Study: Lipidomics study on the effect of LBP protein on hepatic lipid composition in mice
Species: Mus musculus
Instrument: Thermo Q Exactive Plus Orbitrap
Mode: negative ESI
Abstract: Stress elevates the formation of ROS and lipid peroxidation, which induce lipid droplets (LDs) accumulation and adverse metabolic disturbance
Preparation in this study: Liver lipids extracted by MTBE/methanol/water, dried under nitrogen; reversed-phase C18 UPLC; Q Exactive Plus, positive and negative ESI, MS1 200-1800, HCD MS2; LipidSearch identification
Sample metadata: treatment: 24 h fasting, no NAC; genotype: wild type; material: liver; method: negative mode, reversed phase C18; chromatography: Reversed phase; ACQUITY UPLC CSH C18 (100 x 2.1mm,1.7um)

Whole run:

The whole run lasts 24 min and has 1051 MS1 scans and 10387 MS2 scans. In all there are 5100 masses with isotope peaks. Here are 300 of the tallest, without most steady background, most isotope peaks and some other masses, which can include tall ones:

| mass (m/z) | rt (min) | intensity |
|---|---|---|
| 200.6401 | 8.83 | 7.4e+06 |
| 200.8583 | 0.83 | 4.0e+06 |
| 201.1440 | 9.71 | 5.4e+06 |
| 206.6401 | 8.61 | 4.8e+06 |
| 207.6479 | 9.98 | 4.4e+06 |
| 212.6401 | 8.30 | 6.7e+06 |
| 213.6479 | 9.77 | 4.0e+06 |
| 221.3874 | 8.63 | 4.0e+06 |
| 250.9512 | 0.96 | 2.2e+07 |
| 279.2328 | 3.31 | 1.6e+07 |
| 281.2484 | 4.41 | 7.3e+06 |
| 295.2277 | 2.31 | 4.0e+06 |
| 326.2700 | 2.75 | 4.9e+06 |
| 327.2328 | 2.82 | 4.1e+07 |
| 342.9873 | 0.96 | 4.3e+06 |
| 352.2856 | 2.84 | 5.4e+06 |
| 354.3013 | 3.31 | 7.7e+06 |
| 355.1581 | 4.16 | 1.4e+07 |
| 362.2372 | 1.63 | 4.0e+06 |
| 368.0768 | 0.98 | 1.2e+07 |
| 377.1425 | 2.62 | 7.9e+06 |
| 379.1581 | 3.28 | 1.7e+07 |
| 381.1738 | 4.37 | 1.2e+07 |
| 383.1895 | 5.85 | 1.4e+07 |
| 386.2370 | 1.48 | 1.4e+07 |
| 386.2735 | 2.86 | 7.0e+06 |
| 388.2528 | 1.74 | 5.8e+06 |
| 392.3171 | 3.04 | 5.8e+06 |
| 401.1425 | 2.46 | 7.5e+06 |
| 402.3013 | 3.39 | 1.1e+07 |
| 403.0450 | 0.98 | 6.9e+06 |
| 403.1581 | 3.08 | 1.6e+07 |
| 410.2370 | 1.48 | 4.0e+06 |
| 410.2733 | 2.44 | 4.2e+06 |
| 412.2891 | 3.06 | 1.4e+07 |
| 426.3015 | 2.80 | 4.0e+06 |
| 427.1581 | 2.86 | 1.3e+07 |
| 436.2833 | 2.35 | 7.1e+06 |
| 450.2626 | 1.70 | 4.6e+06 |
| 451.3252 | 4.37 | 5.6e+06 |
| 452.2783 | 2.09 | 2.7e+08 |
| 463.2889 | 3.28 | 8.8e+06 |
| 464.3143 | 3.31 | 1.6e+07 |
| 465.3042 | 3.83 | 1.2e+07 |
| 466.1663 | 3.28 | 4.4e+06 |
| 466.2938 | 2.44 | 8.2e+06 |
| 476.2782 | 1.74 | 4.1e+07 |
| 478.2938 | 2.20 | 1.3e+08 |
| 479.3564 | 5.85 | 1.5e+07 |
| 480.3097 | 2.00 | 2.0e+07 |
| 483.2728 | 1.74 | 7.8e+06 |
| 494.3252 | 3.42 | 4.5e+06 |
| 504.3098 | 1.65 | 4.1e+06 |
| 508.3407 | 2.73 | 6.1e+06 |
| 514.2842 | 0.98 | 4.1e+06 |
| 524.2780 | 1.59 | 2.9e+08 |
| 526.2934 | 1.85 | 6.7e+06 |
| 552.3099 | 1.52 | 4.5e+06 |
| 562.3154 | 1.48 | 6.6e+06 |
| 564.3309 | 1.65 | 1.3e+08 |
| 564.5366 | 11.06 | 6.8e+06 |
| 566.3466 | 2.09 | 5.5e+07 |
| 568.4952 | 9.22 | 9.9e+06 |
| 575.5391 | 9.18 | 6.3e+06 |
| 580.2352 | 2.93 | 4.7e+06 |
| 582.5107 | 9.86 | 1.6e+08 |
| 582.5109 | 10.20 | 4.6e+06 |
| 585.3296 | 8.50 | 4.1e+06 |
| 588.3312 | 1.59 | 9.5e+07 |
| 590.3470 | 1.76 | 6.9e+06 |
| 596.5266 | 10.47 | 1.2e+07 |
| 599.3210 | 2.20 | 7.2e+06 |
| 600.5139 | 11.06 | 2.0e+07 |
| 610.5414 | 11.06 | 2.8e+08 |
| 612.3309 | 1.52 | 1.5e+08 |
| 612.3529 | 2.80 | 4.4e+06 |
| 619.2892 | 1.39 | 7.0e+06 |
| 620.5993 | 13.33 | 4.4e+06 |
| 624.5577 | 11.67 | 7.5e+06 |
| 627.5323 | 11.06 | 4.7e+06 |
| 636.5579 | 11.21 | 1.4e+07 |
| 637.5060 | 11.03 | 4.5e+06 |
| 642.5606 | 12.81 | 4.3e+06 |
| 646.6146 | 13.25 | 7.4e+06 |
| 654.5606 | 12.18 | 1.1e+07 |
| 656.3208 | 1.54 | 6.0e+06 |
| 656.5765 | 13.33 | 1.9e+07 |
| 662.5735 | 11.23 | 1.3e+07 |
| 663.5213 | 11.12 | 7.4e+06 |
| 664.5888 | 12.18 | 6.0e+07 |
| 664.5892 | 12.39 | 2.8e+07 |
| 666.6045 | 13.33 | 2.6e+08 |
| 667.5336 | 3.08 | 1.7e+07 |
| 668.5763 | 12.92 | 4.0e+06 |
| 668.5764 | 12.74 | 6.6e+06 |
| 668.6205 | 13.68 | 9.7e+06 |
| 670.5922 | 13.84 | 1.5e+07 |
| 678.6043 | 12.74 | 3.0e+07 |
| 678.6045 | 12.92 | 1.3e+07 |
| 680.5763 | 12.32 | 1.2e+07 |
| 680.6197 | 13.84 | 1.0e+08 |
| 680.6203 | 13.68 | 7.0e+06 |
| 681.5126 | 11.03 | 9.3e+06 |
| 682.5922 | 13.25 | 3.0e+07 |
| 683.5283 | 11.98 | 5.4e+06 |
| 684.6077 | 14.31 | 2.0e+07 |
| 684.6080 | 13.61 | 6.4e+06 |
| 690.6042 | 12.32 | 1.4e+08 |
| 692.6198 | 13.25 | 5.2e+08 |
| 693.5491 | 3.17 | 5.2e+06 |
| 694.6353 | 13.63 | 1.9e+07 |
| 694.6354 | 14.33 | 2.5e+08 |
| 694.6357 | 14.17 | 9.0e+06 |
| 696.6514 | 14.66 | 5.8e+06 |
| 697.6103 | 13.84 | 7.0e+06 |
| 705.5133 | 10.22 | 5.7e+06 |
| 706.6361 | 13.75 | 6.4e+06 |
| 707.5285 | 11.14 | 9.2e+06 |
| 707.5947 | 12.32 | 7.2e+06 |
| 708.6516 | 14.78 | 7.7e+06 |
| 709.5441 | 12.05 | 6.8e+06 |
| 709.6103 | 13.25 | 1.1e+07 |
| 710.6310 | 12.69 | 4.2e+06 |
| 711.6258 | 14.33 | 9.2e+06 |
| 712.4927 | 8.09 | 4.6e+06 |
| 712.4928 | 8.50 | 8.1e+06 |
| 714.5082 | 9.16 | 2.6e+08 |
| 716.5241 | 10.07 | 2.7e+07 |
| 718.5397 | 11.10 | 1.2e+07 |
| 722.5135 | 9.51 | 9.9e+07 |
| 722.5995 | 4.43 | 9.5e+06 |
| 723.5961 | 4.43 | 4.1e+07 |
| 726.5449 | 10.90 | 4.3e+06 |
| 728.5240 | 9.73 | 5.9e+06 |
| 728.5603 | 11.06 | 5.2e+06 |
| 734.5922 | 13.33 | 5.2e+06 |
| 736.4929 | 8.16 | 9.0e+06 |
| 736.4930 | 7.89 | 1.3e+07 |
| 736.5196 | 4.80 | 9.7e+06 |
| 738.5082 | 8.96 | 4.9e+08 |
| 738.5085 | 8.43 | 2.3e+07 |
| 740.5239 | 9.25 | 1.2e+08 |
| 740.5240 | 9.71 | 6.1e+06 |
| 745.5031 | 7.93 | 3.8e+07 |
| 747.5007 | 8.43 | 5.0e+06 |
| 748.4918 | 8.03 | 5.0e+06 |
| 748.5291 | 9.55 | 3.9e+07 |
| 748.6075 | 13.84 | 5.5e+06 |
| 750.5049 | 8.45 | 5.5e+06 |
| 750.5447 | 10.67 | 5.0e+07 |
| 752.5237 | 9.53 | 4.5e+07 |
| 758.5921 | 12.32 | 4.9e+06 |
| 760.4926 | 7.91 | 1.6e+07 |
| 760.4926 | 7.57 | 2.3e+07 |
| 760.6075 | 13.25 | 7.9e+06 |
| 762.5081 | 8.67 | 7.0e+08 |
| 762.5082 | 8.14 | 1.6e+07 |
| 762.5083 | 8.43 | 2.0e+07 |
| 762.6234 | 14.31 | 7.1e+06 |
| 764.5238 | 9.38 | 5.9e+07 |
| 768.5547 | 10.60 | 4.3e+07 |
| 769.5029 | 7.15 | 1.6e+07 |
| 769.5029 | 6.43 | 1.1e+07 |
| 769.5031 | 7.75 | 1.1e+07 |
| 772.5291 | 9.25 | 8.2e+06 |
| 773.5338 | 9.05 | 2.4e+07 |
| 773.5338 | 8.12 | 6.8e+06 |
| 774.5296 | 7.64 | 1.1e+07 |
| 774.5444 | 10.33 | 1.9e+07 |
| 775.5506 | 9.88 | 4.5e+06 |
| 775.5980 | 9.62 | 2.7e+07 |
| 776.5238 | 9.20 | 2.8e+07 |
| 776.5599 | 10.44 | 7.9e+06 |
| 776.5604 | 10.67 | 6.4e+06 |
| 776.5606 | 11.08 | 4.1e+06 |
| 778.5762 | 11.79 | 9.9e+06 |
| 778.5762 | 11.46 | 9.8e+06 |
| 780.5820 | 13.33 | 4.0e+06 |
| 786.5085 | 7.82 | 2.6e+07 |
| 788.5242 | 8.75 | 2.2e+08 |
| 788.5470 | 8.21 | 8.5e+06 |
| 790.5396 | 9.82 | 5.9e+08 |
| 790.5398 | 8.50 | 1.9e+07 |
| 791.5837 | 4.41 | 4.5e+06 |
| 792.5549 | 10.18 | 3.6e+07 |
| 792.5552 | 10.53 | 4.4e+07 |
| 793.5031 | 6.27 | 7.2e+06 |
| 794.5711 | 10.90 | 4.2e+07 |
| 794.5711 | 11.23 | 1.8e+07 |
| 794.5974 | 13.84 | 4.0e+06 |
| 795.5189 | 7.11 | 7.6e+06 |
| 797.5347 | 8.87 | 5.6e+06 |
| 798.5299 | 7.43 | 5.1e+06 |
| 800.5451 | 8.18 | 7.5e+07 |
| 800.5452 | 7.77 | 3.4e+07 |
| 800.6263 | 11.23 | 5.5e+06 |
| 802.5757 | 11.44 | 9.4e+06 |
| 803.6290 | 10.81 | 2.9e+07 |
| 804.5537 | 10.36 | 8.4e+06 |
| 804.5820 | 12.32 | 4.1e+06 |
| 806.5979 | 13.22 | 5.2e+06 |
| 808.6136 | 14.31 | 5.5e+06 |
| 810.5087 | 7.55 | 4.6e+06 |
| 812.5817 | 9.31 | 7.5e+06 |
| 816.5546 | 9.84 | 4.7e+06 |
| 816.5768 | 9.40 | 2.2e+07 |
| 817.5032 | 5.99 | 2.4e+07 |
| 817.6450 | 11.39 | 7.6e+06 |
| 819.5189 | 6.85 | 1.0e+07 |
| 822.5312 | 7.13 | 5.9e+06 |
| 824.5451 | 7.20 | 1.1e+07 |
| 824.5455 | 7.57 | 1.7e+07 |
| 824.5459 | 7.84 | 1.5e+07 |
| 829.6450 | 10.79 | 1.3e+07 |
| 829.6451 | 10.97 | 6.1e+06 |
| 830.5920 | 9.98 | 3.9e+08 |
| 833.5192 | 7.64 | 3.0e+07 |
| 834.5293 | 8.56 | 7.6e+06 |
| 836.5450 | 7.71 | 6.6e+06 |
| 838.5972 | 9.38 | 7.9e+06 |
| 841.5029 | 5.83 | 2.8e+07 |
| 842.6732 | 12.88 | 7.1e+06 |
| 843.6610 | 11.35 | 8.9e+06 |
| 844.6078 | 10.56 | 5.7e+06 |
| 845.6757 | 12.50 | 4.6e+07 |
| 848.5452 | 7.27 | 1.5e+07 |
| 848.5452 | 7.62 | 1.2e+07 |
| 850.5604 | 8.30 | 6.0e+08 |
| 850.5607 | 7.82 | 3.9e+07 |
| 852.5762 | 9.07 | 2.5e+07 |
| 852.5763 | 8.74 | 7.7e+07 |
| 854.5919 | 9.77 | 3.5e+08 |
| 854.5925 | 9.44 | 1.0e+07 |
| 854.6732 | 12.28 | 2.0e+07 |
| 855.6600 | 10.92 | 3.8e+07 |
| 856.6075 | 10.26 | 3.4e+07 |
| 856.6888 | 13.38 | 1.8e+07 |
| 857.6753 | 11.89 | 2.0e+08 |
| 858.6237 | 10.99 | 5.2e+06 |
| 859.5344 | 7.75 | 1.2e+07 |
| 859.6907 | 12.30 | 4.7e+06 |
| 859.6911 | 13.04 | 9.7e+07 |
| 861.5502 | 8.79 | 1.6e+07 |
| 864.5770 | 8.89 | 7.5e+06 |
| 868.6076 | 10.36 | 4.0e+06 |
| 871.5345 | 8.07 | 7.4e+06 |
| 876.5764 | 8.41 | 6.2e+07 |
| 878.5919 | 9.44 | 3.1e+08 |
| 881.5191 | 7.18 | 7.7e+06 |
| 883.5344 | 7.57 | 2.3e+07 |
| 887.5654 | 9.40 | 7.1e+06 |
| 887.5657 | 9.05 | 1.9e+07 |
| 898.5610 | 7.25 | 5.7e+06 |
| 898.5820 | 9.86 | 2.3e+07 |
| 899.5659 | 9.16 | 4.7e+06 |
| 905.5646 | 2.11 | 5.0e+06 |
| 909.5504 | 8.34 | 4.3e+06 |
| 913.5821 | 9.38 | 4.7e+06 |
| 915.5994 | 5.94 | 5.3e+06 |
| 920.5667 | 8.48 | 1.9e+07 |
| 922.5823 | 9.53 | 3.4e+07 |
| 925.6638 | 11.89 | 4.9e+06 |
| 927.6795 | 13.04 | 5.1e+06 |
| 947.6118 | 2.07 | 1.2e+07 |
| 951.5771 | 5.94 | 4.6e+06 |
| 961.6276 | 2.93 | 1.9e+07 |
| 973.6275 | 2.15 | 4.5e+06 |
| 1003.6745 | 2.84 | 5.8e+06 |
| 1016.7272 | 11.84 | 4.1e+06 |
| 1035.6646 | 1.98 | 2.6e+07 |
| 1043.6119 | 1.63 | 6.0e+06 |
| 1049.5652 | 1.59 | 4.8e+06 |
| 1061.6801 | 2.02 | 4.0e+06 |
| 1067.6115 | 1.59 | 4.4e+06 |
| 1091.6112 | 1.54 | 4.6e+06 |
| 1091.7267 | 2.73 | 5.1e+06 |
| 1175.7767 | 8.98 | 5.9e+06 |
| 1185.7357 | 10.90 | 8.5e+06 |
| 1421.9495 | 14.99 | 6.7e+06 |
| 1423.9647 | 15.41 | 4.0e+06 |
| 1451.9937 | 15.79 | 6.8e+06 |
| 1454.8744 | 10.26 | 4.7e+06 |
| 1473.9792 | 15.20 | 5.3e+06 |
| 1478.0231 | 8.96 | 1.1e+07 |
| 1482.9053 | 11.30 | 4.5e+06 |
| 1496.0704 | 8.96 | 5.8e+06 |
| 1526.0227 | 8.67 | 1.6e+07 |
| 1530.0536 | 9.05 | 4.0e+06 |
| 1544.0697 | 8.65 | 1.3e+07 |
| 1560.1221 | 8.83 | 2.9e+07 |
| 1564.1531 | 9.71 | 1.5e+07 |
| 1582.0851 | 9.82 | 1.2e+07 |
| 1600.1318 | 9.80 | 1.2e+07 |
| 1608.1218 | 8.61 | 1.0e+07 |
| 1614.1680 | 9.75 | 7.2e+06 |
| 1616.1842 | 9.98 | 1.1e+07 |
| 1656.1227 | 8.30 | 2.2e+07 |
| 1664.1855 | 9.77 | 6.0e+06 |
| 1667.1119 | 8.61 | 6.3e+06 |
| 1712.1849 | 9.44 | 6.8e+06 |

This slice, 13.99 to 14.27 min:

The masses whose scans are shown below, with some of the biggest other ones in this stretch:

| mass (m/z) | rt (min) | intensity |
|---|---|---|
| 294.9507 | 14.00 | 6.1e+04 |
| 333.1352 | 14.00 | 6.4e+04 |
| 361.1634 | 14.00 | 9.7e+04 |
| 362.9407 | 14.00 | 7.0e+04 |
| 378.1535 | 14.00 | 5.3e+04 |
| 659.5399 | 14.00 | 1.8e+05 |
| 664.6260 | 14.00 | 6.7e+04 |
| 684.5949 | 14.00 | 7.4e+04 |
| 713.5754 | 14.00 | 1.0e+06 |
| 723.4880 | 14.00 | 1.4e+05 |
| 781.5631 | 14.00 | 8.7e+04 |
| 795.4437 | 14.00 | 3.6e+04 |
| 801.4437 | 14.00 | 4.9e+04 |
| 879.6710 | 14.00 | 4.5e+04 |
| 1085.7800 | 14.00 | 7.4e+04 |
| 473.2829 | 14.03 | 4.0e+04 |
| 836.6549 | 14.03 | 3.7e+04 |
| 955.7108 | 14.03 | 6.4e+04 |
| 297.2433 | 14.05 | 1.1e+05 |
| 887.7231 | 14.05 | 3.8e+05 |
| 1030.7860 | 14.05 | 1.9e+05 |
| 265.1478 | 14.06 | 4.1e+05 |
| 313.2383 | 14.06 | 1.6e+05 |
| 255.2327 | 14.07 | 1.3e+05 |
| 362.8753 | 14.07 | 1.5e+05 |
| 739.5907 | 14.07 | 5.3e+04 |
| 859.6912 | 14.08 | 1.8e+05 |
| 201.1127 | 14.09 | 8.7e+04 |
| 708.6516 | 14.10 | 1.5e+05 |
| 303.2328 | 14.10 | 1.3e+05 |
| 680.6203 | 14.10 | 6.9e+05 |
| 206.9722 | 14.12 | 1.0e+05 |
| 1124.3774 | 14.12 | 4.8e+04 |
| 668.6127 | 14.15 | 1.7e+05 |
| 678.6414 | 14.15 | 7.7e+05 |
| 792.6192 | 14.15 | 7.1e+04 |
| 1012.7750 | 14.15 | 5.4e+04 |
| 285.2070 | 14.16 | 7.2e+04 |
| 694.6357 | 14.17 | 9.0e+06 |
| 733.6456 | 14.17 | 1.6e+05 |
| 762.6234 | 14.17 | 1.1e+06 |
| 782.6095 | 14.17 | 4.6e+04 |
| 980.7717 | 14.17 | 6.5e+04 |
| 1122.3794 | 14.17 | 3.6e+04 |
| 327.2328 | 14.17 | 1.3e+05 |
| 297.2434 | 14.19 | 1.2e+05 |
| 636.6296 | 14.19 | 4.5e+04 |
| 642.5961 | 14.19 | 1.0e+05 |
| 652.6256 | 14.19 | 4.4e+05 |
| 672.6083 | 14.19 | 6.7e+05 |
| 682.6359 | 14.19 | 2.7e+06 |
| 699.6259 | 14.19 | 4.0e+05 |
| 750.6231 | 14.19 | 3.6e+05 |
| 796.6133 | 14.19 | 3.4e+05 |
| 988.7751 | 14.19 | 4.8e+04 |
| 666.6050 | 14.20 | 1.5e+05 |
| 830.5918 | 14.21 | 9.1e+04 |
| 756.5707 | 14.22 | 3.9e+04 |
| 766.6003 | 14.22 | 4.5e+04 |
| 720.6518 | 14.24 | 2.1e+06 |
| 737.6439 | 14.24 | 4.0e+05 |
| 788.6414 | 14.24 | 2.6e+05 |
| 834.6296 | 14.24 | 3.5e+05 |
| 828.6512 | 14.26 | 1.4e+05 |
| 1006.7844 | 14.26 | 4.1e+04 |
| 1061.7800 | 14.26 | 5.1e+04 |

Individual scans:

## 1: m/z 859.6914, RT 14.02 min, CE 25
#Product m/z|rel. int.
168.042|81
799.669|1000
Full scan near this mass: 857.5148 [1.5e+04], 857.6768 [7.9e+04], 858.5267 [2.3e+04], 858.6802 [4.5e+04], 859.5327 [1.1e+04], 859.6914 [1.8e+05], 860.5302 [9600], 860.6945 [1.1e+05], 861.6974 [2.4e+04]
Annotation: [M+HCOO]- of SM 42:1;O2, C47H95N2O6P (rule-based lipid annotation).

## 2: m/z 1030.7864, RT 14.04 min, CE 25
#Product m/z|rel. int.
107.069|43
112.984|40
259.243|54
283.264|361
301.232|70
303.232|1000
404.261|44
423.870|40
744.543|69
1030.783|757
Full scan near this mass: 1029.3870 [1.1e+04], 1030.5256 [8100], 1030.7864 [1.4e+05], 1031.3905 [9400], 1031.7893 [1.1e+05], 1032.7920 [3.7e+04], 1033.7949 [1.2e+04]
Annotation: Likely formula C61H110NO9P ([M-H]-, ion C61H109NO9P-). Estimated probability 0.94. Likely class: Glycerophospholipids.

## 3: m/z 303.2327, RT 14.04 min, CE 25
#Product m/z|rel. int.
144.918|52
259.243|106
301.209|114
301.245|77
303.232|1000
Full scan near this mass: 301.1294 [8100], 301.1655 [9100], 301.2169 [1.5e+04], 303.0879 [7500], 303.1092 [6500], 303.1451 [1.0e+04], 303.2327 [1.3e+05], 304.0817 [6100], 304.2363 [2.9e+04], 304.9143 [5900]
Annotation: Ion formula probably C20H31O2-. May be an in-source fragment.

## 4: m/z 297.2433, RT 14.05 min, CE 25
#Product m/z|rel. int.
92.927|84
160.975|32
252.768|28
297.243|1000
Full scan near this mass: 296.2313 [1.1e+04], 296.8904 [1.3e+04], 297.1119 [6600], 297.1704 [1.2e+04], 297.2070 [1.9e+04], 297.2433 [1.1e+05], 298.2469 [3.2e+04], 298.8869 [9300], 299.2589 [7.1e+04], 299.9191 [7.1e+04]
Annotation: Ion formula probably C18H33O3-. This scan alone may not settle the call.

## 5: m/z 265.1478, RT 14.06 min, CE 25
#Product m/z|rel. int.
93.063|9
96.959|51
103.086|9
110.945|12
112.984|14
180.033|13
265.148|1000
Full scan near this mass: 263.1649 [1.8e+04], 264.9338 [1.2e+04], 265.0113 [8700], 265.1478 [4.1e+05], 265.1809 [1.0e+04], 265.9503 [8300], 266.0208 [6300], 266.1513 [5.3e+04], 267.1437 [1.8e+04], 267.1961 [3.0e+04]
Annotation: Ion formula probably C12H25O4S-. This scan alone may not settle the call.

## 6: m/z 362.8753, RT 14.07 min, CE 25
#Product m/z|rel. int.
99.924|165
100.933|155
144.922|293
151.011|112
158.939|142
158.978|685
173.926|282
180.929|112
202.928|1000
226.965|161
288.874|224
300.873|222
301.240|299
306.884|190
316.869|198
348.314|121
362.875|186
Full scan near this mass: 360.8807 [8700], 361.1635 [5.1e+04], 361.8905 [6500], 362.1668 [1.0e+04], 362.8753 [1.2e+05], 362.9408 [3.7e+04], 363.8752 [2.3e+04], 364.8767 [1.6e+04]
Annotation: Likely inorganic or metal-containing ion. Estimated probability 0.80.

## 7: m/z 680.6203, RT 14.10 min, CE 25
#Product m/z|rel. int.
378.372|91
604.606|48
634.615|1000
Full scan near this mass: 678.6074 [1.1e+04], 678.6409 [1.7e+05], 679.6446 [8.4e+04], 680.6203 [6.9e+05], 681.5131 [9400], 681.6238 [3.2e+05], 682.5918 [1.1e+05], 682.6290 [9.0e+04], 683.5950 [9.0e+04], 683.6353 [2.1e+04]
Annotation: The ion is C42H82NO5-. Estimated probability 1.00. Likely class: Sphingolipids.

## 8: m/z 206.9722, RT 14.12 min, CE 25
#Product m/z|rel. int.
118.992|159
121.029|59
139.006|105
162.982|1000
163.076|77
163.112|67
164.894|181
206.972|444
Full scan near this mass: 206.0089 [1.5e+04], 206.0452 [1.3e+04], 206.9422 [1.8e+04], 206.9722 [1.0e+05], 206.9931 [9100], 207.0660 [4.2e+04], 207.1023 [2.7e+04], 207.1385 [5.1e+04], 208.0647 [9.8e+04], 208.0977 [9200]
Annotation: Likely inorganic or metal-containing ion. Estimated probability 0.80. The spectrum may be mixed.

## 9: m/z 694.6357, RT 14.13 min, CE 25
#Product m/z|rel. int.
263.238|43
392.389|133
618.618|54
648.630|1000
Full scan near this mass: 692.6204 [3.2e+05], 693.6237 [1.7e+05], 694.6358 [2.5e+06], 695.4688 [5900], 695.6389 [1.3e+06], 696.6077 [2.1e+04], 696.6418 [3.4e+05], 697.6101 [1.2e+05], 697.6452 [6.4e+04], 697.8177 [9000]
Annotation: The ion is C43H84NO5-. Estimated probability 1.00. Likely class: Sphingolipids.

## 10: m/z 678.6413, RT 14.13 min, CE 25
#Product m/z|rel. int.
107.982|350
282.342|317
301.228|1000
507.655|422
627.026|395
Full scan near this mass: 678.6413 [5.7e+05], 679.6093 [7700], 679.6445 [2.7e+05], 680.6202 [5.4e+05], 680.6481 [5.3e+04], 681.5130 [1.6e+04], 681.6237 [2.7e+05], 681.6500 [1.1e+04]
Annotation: Ion formula probably C43H84NO4-. This scan alone may not settle the call. Some main peaks are unassigned, so the spectrum may be mixed.

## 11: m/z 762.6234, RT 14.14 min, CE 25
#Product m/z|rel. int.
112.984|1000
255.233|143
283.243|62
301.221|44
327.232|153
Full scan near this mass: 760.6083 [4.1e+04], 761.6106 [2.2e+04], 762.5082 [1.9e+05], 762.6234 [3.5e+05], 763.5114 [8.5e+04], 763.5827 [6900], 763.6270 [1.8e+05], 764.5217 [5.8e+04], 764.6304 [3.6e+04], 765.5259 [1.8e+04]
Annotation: Ion formula probably C44H85NNaO7-. This ion alone may not settle the call.

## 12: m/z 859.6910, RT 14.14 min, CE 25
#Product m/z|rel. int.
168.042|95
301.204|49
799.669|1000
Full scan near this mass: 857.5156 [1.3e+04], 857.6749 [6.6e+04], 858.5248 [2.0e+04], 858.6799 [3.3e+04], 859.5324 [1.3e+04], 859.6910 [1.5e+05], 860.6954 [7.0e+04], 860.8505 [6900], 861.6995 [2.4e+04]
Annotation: Assigned product ions: 799.669 C46H92N2O6P-, 168.042 C4H11NO4P-. Lipid: SM 42:1;O2 (C47H95N2O6P, [M+HCOO]-).

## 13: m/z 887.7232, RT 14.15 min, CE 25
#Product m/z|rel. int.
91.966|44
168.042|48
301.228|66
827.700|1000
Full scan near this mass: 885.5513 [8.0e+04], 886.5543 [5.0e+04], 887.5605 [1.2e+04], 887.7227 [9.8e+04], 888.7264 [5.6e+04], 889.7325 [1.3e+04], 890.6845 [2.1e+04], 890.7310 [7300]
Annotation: Fragments are those of a sphingomyelin. Mass fits SM 44:1;O2, C49H99N2O6P, as [M+HCOO]-. Sum composition; the individual chains are not resolved.

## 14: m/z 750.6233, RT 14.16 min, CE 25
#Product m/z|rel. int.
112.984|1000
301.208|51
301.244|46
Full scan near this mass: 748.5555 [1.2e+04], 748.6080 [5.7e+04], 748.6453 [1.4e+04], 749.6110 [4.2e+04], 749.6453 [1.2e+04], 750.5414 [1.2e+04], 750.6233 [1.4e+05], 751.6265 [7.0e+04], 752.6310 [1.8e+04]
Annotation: Ion formula probably C43H83F3NO5-. This ion alone may not settle the call.

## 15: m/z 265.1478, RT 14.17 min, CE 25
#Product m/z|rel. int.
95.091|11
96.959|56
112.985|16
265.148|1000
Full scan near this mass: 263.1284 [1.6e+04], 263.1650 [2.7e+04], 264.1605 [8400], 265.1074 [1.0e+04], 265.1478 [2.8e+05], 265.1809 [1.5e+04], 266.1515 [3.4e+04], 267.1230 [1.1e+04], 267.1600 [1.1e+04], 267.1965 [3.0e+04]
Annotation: Likely formula C12H26O4S ([M-H]-, ion C12H25O4S-). Estimated probability 0.71. Likely class: Organic sulfuric acids and derivatives. This scan alone may not settle the call.
Structure candidates for C12H26O4S [M-H]-, most likely first: 28% Dodecyl sulfate, CCCCCCCCCCCCOS(=O)(=O)O | 72% not listed

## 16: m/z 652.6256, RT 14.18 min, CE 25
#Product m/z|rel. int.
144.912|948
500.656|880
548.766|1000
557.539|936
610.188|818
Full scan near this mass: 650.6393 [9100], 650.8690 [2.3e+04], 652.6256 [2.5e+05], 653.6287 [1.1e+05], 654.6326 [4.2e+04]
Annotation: Ion formula probably C41H82NO4-. This scan alone may not settle the call. Some main peaks are unassigned, so the spectrum may be mixed.

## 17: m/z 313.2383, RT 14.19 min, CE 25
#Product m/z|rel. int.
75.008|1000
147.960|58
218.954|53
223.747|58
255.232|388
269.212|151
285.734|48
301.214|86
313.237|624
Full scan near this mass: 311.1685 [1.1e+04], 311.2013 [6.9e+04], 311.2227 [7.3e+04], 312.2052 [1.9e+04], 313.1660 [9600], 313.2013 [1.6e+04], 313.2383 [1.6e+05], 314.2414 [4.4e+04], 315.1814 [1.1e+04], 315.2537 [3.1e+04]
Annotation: Assigned product ions: 269.212 C16H29O3-, 255.232 C16H31O2-. Likely formula C18H34O4 ([M-H]-, ion C18H33O4-).

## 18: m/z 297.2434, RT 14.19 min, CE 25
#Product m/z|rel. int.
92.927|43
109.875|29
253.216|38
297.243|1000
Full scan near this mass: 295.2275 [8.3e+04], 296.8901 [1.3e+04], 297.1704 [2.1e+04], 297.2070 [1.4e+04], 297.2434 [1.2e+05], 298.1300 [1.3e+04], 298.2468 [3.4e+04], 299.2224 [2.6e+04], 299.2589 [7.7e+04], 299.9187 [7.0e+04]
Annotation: Ion formula probably C18H33O3-.

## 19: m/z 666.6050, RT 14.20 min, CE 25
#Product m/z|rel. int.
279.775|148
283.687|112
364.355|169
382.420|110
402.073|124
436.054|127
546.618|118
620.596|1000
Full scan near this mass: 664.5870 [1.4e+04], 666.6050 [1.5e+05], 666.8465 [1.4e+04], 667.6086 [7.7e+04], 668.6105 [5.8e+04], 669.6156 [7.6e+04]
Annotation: Ion formula probably C41H80NO5-. Estimated probability 0.89. Likely class: Sphingolipids.

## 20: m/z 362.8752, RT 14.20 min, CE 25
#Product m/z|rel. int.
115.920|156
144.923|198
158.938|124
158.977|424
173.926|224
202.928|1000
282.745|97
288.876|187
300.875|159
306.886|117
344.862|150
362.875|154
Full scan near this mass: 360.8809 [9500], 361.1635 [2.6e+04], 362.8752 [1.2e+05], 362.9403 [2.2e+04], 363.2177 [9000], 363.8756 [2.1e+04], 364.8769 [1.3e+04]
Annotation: Likely inorganic or metal-containing ion. Estimated probability 0.80.

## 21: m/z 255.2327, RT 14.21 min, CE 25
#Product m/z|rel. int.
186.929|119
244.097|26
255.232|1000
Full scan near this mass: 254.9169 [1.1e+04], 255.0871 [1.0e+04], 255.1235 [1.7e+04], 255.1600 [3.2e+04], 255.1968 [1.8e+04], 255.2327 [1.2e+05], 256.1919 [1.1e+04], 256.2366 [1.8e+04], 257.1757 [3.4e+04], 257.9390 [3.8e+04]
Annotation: Likely inorganic or metal-containing ion. This scan alone may not settle the call. Estimated probability 0.78.

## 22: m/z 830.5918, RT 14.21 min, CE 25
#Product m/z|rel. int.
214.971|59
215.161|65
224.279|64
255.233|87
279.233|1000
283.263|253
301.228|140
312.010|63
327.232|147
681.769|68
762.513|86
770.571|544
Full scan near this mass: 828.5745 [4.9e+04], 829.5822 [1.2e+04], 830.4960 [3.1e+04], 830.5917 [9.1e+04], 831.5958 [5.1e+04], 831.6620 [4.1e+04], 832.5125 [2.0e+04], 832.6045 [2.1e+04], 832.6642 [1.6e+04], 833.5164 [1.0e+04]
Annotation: Peaks explained: 770.571 C43H81NO8P-, 283.263 C18H35O2-, 279.233 C18H31O2-. PC 18:0_18:2, C44H84NO8P, [M+HCOO]-; phosphatidylcholine by its class-specific fragments.

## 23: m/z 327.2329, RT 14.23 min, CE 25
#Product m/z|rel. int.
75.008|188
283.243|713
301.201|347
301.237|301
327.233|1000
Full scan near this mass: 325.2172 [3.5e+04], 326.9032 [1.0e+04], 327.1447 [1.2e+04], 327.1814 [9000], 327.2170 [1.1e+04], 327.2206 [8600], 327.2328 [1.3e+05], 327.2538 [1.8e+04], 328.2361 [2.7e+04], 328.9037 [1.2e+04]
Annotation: The ion is C22H31O2-. May be an in-source fragment.

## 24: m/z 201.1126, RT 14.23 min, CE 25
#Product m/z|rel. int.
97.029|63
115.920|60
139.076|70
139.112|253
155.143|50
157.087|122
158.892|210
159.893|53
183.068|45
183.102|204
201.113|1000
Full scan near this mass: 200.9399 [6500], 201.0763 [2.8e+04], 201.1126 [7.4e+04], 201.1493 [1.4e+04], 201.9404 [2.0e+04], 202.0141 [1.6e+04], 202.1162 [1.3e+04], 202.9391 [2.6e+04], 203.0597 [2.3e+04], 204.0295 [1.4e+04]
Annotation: Mass differences fit H2O to 183.102.

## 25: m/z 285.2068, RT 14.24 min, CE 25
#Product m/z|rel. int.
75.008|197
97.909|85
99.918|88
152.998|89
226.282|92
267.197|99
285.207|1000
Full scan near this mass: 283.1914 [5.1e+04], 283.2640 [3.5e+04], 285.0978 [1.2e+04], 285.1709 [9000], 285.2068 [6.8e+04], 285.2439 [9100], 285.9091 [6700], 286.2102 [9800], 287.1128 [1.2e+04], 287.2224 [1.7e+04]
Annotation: Ion formula probably C16H29O4-. This scan alone may not settle the call.

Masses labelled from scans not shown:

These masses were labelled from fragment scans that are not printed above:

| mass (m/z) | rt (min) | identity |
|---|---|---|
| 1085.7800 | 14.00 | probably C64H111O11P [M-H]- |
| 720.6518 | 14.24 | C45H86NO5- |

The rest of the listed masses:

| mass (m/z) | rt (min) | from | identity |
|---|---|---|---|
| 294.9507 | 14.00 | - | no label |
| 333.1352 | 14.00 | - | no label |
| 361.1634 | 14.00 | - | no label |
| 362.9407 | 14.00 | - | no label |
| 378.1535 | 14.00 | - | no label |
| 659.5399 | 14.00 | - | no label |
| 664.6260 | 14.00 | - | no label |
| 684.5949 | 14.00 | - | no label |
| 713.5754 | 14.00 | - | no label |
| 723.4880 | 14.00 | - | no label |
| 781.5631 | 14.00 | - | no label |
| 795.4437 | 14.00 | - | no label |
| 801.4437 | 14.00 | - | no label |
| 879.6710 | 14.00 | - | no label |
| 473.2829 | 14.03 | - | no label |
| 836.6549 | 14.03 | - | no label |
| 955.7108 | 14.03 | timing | probably [M+HCOO+HCOONa]- of the molecule that gives 887.7231 (SM 44:1;O2) |
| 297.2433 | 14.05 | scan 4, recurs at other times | tentatively C18H33O3- (perhaps background, or a peak's tail) |
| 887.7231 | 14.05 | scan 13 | SM 44:1;O2, C49H99N2O6P [M+HCOO]- |
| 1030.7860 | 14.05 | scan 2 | probably C61H110NO9P [M-H]- |
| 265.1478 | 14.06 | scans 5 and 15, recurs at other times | probably C12H26O4S [M-H]- (perhaps background, or a peak's tail) |
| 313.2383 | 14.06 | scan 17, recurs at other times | probably C18H34O4 [M-H]- (perhaps background, or a peak's tail) |
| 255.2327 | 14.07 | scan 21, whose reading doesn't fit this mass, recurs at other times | no label (perhaps background, or a peak's tail) |
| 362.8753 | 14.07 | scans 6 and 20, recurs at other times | probably an inorganic or metal-containing ion (perhaps background, or a peak's tail) |
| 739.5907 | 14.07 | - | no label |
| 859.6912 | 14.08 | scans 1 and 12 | SM 42:1;O2, C47H95N2O6P [M+HCOO]- |
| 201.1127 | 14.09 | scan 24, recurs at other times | no label (perhaps background, or a peak's tail) |
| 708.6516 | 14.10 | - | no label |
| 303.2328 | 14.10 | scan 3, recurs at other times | tentatively C20H31O2- (perhaps background, or a peak's tail) |
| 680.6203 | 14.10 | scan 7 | C42H82NO5- |
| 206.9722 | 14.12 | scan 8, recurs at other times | probably an inorganic or metal-containing ion (perhaps background, or a peak's tail) |
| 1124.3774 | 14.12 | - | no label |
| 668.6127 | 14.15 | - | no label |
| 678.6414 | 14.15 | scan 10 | tentatively C43H84NO4- (the spectrum may be mixed) |
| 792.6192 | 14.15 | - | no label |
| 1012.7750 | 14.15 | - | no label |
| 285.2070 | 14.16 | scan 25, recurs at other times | tentatively C16H29O4- (perhaps background, or a peak's tail) |
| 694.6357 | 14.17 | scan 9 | C43H84NO5- |
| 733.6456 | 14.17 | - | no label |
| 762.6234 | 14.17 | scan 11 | tentatively C44H85NNaO7- |
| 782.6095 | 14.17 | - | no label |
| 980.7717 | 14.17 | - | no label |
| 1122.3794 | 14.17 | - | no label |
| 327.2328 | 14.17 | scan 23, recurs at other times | probably C22H31O2- (perhaps background, or a peak's tail) |
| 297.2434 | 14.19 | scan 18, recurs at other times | tentatively C18H33O3- (perhaps background, or a peak's tail) |
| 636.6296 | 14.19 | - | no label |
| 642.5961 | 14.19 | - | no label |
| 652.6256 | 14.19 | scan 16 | tentatively C41H82NO4- (the spectrum may be mixed) |
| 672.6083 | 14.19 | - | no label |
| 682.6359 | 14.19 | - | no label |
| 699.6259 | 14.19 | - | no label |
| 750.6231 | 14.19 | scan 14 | tentatively C43H83F3NO5- |
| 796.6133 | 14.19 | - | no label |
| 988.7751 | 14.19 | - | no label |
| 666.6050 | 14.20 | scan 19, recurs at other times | tentatively C41H80NO5- (perhaps background, or a peak's tail) |
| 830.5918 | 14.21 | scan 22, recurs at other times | PC 18:0_18:2, C44H84NO8P [M+HCOO]- (perhaps background, or a peak's tail) |
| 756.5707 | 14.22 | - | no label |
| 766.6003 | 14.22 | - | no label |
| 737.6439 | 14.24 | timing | probably [M+NO3]- of the molecule that gives 720.6518 (C44H85NO3) |
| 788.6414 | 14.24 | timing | probably [M+HCOO+HCOONa]- of the molecule that gives 720.6518 (C44H85NO3) |
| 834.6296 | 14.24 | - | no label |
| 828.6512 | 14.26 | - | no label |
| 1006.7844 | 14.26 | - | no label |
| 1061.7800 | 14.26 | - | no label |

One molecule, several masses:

- At 14.05 min, 2 masses probably come from one molecule, SM 44:1;O2 (C49H99N2O6P): 887.7231 [M+HCOO]- and 955.7108 [M+HCOO+HCOONa]-.
- At 14.24 min, 3 masses probably come from one molecule, C44H85NO3: 720.6518 [M+HCOO]-, 737.6439 [M+NO3]- and 788.6414 [M+HCOO+HCOONa]-.